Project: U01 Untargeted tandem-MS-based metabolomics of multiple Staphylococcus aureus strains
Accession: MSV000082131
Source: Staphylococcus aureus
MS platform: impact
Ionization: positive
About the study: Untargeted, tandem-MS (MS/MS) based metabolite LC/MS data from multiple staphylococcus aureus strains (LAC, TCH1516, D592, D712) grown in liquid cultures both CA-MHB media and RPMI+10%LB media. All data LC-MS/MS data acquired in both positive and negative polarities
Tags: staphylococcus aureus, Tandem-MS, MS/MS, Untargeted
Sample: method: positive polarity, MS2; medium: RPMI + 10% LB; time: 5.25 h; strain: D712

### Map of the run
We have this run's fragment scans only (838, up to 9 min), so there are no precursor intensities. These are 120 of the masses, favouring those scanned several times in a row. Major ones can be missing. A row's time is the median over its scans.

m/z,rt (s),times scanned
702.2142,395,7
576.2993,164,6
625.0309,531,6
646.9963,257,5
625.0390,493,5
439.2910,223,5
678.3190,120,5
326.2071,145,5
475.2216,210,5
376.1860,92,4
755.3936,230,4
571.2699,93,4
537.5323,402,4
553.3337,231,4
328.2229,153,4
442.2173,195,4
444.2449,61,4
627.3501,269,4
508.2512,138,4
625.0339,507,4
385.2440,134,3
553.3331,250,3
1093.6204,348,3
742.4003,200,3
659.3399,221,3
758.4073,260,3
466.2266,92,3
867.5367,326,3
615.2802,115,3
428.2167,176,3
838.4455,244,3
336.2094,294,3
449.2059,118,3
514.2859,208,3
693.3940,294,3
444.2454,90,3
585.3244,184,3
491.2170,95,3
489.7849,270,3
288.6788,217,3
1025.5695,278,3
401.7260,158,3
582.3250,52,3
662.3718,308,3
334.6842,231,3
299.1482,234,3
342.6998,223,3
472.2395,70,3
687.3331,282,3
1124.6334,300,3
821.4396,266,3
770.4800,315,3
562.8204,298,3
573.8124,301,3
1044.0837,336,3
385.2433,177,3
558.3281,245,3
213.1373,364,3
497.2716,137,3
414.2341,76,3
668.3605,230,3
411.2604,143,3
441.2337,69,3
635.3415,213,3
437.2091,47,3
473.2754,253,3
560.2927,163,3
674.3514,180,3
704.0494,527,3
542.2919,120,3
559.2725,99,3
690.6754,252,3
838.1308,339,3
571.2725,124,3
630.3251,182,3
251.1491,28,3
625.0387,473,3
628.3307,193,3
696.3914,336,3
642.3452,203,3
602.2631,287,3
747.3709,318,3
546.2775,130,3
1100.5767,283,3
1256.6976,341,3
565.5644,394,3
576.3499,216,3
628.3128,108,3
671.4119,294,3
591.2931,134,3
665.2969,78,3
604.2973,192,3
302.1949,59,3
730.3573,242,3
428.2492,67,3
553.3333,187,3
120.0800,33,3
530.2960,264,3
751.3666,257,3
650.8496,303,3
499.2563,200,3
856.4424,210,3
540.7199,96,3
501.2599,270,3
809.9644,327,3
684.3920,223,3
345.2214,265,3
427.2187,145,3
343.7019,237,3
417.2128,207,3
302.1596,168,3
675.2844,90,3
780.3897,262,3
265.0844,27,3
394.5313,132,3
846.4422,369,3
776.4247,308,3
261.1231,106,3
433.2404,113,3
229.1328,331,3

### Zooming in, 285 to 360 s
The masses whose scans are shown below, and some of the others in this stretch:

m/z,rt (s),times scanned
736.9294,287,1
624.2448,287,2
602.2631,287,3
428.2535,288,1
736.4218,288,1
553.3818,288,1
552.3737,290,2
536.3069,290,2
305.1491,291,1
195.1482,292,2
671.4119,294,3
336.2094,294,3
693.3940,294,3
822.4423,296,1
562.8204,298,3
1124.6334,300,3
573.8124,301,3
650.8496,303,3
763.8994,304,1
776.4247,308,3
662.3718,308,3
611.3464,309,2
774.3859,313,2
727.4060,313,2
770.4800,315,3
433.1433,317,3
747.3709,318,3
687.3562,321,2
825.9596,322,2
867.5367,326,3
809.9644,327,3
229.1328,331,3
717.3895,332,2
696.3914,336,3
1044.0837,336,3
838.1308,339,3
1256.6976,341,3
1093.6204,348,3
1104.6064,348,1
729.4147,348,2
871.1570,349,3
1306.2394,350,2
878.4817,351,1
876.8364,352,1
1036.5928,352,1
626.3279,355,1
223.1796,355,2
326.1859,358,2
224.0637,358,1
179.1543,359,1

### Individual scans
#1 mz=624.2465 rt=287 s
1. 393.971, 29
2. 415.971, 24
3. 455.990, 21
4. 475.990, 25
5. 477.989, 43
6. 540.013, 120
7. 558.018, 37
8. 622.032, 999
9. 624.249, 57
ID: Composition C29H39N5NaO7S+; not identified further. This ion alone may not settle the call. Much of the strong signal is not assigned to this ion.

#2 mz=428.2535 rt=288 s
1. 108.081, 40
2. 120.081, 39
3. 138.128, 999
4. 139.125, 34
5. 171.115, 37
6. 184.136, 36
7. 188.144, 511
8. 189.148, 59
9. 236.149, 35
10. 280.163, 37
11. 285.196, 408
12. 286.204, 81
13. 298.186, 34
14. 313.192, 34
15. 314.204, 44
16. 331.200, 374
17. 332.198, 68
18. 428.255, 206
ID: Composition C24H34N3O4+; not identified further. Likely class: Carboxylic acids and derivatives.
Fragment ions:
- 428.255: C24H34N3O4+ precursor
- 331.200: C19H27N2O3+ loss of C5H7NO
- 314.204: C15H28N3O4+
- 285.196: C18H25N2O+
- 188.144: C13H18N+
- 138.128: C9H16N+

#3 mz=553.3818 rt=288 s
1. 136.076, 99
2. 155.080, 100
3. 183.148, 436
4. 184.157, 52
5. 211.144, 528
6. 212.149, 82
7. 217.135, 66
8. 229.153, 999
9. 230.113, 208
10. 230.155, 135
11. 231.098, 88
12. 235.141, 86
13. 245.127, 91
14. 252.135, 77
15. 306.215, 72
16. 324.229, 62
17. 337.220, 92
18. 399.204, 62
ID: Ion C28H50N5O6+, likely [M+H]+ of C28H49N5O6; structure open. What was isolated is the M+1 isotope of that ion.

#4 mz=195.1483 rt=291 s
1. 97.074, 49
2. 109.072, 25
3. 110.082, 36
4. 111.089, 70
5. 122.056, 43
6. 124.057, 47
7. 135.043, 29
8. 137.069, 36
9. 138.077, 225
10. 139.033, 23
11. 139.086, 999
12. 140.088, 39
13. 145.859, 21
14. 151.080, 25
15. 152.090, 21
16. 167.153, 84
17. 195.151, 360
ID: Tentative composition C11H19N2O+. The call may need more than this one scan.
Fragment ions:
- 195.151: C11H19N2O+ precursor
- 167.153: C10H19N2+ loss of CO
- 139.086: C7H11N2O+ loss of C4H8

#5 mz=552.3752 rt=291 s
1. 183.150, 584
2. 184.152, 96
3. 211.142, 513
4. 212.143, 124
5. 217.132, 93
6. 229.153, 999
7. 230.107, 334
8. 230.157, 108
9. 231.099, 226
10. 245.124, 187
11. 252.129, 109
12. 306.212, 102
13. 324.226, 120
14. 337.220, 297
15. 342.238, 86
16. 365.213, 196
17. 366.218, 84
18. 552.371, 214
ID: Ion C28H50N5O6+, likely [M+H]+ of C28H49N5O6; structure open.
Ranked candidates for C28H49N5O6 [M+H]+:
- CC(C)CC(N)C(=O)N1CCCC1C(=O)NC(CC(C)C)C(=O)N1CCCC1C(=O)NC(CC(C)C)C(=O)O 0.11
- CCC(C)C(N)C(=O)N1CCCC1C(=O)NC(C(=O)N1CCCC1C(=O)NC(C(=O)O)C(C)CC)C(C)CC (in silico) 0.04
- something else 0.85
Fragment ions:
- 552.371: C28H50N5O6+ precursor
- 342.238: C17H32N3O4+
- 337.220: C17H29N4O3+
- 324.226: C17H30N3O3+
- 306.212: C12H28N5O4+
- 252.129: C7H18N5O5+
- 245.124: C9H17N4O4+
- 229.153: C11H21N2O3+
- 217.132: C13H17N2O+
- 211.142: C11H19N2O2+

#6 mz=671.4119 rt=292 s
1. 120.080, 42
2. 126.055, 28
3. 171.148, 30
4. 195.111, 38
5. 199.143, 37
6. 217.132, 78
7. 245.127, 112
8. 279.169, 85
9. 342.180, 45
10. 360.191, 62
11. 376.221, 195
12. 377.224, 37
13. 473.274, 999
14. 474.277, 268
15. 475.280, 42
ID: [M+H]+ of C35H54N6O7; a weak lead is CC(C)CC(NC(=O)C(Cc1ccccc1)NC(=O)C1CCCN1C(=O)C1CCCN1C(=O)C(NC(=O)C(N)C(C)C)C(C)C)C(=O)O or something close to it. Likely class: Polypeptides.
Fragment ions:
- 376.221: C20H30N3O4+
- 360.191: C19H26N3O4+
- 342.180: C19H24N3O3+
- 279.169: C15H23N2O3+
- 245.127: C14H17N2O2+
- 217.132: C13H17N2O+
- 120.080: C8H10N+

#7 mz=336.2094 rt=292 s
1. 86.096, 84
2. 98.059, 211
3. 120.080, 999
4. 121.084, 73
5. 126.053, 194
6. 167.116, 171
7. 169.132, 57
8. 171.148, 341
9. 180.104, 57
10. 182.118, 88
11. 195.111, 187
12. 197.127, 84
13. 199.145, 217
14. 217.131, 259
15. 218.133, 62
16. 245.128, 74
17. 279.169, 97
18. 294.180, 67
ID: Fragments with one fitting formula: 86.096 C5H12N+. Candidate ion formulas, none certain: C18H30N3OS+ 0.12. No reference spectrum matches.

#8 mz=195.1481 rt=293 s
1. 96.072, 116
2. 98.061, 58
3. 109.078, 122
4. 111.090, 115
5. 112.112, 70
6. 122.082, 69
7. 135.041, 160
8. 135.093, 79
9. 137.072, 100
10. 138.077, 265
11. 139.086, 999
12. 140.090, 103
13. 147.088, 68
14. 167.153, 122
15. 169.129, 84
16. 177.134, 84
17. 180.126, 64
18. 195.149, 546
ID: Tentative composition C11H19N2O+.
Fragment ions:
- 195.149: C11H19N2O+ precursor
- 167.153: C10H19N2+ loss of CO
- 139.086: C7H11N2O+ loss of C4H8
- 112.112: C7H14N+ loss of C4H5NO
- 98.061: C5H8NO+ loss of C6H11N

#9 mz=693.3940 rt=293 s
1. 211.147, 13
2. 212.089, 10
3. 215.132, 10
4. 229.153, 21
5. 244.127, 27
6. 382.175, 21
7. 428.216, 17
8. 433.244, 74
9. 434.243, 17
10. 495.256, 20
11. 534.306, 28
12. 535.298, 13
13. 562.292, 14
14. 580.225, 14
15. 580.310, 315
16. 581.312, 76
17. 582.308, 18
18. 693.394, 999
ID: Appears at about the same time as scan 6, and the two masses fit one molecule, C35H54N6O7, as [M+H]+ there and [M+Na]+ here. [M+Na]+ of C35H54N6O7; a weak lead is CC(C)CC(NC(=O)C(Cc1ccccc1)NC(=O)C1CCCN1C(=O)C1CCCN1C(=O)C(NC(=O)C(N)C(C)C)C(C)C)C(=O)O or something close to it. Likely class: Polypeptides. This ion alone may not settle the call.
Fragment ions:
- 693.394: C35H54N6NaO7+ precursor
- 562.292: C32H40N3O6+
- 211.147: C16H19+

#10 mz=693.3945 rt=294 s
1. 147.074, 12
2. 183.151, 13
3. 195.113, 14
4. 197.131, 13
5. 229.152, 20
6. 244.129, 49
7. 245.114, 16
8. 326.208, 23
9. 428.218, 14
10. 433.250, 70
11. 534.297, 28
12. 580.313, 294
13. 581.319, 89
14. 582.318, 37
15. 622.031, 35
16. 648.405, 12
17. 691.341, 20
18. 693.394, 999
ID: Elutes with scan 6, and together they fit one molecule, C35H54N6O7, as [M+H]+ there and [M+Na]+ here. [M+Na]+ of C35H54N6O7; a weak lead is CC(C)CC(NC(=O)C(Cc1ccccc1)NC(=O)C1CCCN1C(=O)C1CCCN1C(=O)C(NC(=O)C(N)C(C)C)C(C)C)C(=O)O or something close to it. Likely class: Polypeptides. This ion alone may not settle the call.

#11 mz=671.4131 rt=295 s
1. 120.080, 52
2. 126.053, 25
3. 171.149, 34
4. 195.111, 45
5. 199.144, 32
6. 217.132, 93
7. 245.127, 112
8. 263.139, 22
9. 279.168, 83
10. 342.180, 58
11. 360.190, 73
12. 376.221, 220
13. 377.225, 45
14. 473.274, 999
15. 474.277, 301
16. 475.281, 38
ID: [M+H]+ of C35H54N6O7; a weak lead is CC(C)CC(NC(=O)C(Cc1ccccc1)NC(=O)C1CCCN1C(=O)C1CCCN1C(=O)C(NC(=O)C(N)C(C)C)C(C)C)C(=O)O or something close to it. Likely class: Polypeptides.
Fragment ions:
- 360.190: C19H26N3O4+
- 342.180: C19H24N3O3+
- 279.168: C15H23N2O3+
- 245.127: C14H17N2O2+
- 217.132: C13H17N2O+
- 195.111: C10H15N2O2+
- 120.080: C8H10N+

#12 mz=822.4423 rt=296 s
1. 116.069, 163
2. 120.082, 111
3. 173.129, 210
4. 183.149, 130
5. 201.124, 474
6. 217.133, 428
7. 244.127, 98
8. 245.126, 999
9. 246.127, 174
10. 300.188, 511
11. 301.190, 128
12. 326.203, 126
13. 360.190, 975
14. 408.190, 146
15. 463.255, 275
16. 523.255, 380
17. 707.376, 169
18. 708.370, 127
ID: Ion C42H60N7O10+, likely [M+H]+ of C42H59N7O10; structure open. Likely class: Carboxylic acids and derivatives.
Ranked candidates for C42H59N7O10 [M+H]+:
- CC(C)CC(NC(=O)C(N)CO)C(=O)NC(C(=O)NC(Cc1ccc(O)cc1)C(=O)N1CCCC1C(=O)NC(Cc1ccccc1)C(=O)N1CCCC1C(=O)O)C(C)C (in silico) 0.08
- CCC(C)C(NC(=O)C(N)CO)C(=O)NC(C(=O)NC(Cc1ccc(O)cc1)C(=O)N1CCCC1C(=O)NC(Cc1ccccc1)C(=O)N1CCCC1C(=O)O)C(C)C (in silico) 0.03
- something else 0.89
Fragment ions:
- 326.203: C11H28N5O6+
- 245.126: C14H17N2O2+
- 217.133: C13H17N2O+
- 201.124: C9H17N2O3+
- 183.149: C10H19N2O+
- 173.129: C8H17N2O2+

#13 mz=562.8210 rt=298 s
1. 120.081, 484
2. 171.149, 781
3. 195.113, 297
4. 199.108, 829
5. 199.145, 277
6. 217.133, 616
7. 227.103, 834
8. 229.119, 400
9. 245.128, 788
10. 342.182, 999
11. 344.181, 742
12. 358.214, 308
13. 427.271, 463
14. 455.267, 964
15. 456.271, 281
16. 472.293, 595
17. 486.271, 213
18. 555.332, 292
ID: Fragments with one fitting formula: 120.081 C8H10N+. No formula scored well. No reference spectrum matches.

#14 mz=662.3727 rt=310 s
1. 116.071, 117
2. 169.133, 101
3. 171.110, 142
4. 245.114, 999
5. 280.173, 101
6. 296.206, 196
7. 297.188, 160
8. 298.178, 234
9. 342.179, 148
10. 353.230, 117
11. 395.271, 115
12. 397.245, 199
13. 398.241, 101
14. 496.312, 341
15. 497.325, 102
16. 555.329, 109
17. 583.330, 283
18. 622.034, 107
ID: Fragments with one fitting formula: 116.071 C5H10NO2+. No formula scored well. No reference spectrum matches.

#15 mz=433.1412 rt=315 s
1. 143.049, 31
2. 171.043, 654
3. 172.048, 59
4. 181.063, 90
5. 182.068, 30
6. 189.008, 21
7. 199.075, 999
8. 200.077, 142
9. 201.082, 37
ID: Tentatively CCOc1ccc2ccccc2c1C(=O)NC(C(=O)O)C1NC(C(=O)O)C(C)(C)S1 (C21H24N2O6S, [M+H]+).
Ranked candidates for C21H24N2O6S [M+H]+:
- CCOc1ccc2ccccc2c1C(=O)NC(C(=O)O)C1NC(C(=O)O)C(C)(C)S1 0.69
- something else 0.31

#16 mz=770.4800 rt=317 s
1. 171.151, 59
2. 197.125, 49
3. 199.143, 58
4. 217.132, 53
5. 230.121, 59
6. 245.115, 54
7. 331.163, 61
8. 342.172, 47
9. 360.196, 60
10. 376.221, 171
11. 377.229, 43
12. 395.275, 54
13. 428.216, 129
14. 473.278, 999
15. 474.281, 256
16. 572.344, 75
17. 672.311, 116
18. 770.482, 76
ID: Ion C40H64N7O8+, likely [M+H]+ of C40H63N7O8; structure open. Likely class: Polypeptides. A better scan would help confirm this.
Ranked candidates for C40H63N7O8 [M+H]+:
- CC(C)CC(NC(=O)C(Cc1ccccc1)NC(=O)C1CCCN1C(=O)C1CCCN1C(=O)C(NC(=O)C(NC(=O)C(N)C(C)C)C(C)C)C(C)C)C(=O)O (in silico) 0.13
- something else 0.87
Fragment ions:
- 770.482: C40H64N7O8+ precursor
- 572.344: C30H46N5O6+
- 217.132: C13H17N2O+
- 199.143: C10H19N2O2+
- 197.125: C5H17N4O4+

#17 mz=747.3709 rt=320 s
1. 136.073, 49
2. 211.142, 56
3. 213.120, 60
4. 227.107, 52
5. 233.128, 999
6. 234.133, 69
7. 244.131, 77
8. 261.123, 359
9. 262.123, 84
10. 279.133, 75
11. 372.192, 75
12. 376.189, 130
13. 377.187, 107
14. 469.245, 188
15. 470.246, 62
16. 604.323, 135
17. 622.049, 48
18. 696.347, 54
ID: Ion C39H51N6O9+, likely [M+H]+ of C39H50N6O9; structure open. Likely class: Polypeptides. A better scan would help confirm this.
Ranked candidates for C39H50N6O9 [M+H]+:
- CC(C)CC(NC(=O)C(Cc1ccccc1)NC(=O)C1CCC(=O)N1)C(=O)N1CCCC1C(=O)NC(Cc1ccc(O)cc1)C(=O)N1CCCC1C(=O)O (in silico) 0.14
- something else 0.86
Fragment ions:
- 376.189: C24H26NO3+
- 262.123: C18H16NO+
- 261.123: C14H17N2O3+
- 233.128: C13H17N2O2+
- 227.107: C15H15O2+
- 213.120: C5H17N4O5+

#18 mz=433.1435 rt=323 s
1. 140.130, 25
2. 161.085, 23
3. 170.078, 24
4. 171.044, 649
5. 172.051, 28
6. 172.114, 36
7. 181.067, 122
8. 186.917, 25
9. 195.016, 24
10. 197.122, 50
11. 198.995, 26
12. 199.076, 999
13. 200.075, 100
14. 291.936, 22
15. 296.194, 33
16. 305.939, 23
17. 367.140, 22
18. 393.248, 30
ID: Tentatively CCOc1ccc2ccccc2c1C(=O)NC(C(=O)O)C1NC(C(=O)O)C(C)(C)S1 (C21H24N2O6S, [M+H]+).
Ranked candidates for C21H24N2O6S [M+H]+:
- CCOc1ccc2ccccc2c1C(=O)NC(C(=O)O)C1NC(C(=O)O)C(C)(C)S1 0.68
- something else 0.32
Fragment ions:
- 200.075: C9H14NO2S+
- 199.076: C13H11O2+
- 181.067: C10H13OS+

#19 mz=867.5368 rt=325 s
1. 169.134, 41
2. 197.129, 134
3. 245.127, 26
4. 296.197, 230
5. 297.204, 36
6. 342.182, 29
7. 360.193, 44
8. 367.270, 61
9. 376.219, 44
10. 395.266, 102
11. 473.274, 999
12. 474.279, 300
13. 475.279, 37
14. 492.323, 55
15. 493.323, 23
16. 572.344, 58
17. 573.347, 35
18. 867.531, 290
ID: Ion C45H71N8O9+, likely [M+H]+ of C45H70N8O9; structure open. A better scan would help confirm this.
Fragment ions:
- 867.531: C45H71N8O9+ precursor
- 296.197: C15H26N3O3+
- 197.129: C10H17N2O2+
- 169.134: C9H17N2O+

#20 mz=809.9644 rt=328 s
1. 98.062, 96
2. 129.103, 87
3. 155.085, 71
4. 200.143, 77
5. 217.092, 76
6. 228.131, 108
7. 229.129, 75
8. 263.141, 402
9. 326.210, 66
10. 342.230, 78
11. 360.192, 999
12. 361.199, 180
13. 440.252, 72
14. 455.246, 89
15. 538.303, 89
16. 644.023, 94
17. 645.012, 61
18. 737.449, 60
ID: Fragments with one fitting formula: 155.085 C12H11+, 129.103 C6H13N2O+. No formula scored well. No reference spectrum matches.

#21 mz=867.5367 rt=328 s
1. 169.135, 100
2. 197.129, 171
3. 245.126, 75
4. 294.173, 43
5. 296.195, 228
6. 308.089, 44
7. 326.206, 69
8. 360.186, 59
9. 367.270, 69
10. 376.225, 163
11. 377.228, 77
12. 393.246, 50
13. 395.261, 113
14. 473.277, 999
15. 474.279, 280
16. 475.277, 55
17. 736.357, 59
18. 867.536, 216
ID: Ion C45H71N8O9+, likely [M+H]+ of C45H70N8O9; structure open.
Fragment ions:
- 867.536: C45H71N8O9+ precursor
- 296.195: C15H26N3O3+
- 197.129: C10H17N2O2+

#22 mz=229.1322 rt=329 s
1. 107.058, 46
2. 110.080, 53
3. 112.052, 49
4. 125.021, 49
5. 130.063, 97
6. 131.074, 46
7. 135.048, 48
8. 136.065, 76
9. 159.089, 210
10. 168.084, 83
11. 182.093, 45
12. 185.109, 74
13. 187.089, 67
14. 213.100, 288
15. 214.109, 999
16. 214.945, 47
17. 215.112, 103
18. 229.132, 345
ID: Tentative composition C14H17N2O+. A better scan would help confirm this.
Ranked candidates for C14H16N2O [M+H]+:
- 7-methoxy-1,2,3,4-tetrahydroacridin-9-amine, COc1ccc2nc3c(c(N)c2c1)CCCC3 0.07
- 1-ethyl-6-methoxy-3H,4H,9H-pyrido[3,4-b]indole, CCC1=NCCc2c1[nH]c1ccc(OC)cc21 0.03
- something else 0.90
Fragment ions:
- 229.132: C14H17N2O+ precursor
- 213.100: C13H13N2O+ loss of CH4

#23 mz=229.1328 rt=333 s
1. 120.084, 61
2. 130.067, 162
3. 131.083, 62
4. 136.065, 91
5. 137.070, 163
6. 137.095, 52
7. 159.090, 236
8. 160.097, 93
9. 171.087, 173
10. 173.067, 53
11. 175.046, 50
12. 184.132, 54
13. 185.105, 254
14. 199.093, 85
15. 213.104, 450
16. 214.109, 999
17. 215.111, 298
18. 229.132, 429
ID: Tentative composition C14H17N2O+. A better scan would help confirm this.
Ranked candidates for C14H16N2O [M+H]+:
- 7-methoxy-1,2,3,4-tetrahydroacridin-9-amine, COc1ccc2nc3c(c(N)c2c1)CCCC3 0.07
- 1-ethyl-6-methoxy-3H,4H,9H-pyrido[3,4-b]indole, CCC1=NCCc2c1[nH]c1ccc(OC)cc21 0.03
- something else 0.90
Fragment ions:
- 229.132: C14H17N2O+ precursor
- 159.090: C10H11N2+ loss of C4H6O
- 137.095: C9H13O+ loss of C5H4N2
- 137.070: C7H9N2O+ loss of C7H8

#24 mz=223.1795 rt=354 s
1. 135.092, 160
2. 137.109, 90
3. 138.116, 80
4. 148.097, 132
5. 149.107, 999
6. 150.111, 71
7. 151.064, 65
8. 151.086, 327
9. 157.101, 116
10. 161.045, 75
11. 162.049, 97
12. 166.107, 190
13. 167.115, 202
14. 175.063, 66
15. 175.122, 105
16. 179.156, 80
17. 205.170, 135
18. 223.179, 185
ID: Tentative composition C13H23N2O+.
Fragment ions:
- 223.179: C13H23N2O+ precursor
- 205.170: C13H21N2+ loss of H2O
- 175.122: C11H15N2+
- 151.086: C8H11N2O+ loss of C5H12
- 149.107: C9H13N2+ loss of C4H10O
- 135.092: C8H11N2+ loss of C5H12O

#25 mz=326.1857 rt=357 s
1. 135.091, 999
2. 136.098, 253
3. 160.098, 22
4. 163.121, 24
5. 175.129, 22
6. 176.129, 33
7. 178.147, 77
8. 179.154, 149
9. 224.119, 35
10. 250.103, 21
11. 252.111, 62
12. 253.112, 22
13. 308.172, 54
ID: Ion C19H24N3O2+, likely [M+H]+ of C19H23N3O2; structure open. Likely class: Indoles and derivatives.
Ranked candidates for C19H23N3O2 [M+H]+:
- Cc1nc(CC(C)C)c(CC2(O)C(=O)Nc3ccccc32)nc1C (in silico) 0.15
- something else 0.85
Fragment ions:
- 252.111: C15H14N3O+ loss of C4H10O
- 179.154: C11H19N2+
- 135.091: C8H11N2+

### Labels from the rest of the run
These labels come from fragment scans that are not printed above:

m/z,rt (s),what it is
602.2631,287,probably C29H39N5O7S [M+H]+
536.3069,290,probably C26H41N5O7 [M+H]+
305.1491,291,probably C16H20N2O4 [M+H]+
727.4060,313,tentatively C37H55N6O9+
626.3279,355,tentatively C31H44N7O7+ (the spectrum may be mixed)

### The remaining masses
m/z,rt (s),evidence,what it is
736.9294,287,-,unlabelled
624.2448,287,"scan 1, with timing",probably [M+Na]+ of the molecule that gives 602.2631 (C29H39N5O7S)
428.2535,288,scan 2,C24H34N3O4+
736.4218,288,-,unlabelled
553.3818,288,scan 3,perhaps an isotope peak of C28H50N5O6+
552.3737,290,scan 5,probably C28H49N5O6 [M+H]+
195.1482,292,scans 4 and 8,tentatively C11H19N2O+
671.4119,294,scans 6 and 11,"tentatively CC(C)CC(NC(=O)C(Cc1ccccc1)NC(=O)C1CCCN1C(=O)C1CCCN1C(=O)C(NC(=O)C(N)C(C)C)C(C)C)C(=O)O or an isomer, C35H54N6O7 [M+H]+"
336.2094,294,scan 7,unlabelled
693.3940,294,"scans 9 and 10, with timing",probably [M+Na]+ of the molecule that gives 671.4119 (C35H54N6O7)
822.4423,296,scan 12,probably C42H59N7O10 [M+H]+
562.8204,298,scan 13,unlabelled
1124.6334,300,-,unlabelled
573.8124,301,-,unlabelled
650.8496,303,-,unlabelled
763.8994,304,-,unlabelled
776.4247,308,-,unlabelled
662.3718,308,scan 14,unlabelled
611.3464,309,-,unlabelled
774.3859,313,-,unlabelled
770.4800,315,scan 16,probably C40H63N7O8 [M+H]+
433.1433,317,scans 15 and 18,"tentatively CCOc1ccc2ccccc2c1C(=O)NC(C(=O)O)C1NC(C(=O)O)C(C)(C)S1, C21H24N2O6S [M+H]+"
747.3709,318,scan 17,probably C39H50N6O9 [M+H]+
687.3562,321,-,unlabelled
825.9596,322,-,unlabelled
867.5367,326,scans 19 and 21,probably C45H70N8O9 [M+H]+
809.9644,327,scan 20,unlabelled
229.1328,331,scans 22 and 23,tentatively C14H17N2O+
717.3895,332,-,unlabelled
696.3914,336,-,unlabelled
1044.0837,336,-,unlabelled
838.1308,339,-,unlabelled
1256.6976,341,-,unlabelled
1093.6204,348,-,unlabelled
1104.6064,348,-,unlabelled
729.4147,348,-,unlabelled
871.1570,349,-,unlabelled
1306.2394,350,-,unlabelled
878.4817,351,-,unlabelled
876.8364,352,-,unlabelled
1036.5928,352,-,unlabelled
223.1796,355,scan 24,tentatively C13H23N2O+
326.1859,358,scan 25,probably C19H23N3O2 [M+H]+
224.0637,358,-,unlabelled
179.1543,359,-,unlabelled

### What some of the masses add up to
- At 287 s, 2 masses probably come from one molecule, C29H39N5O7S: 602.2631 [M+H]+ and 624.2448 [M+Na]+.
- At 294 s, 2 masses probably come from one molecule, tentatively CC(C)CC(NC(=O)C(Cc1ccccc1)NC(=O)C1CCCN1C(=O)C1CCCN1C(=O)C(NC(=O)C(N)C(C)C)C(C)C)C(=O)O or an isomer (C35H54N6O7): 671.4119 [M+H]+ and 693.3940 [M+Na]+.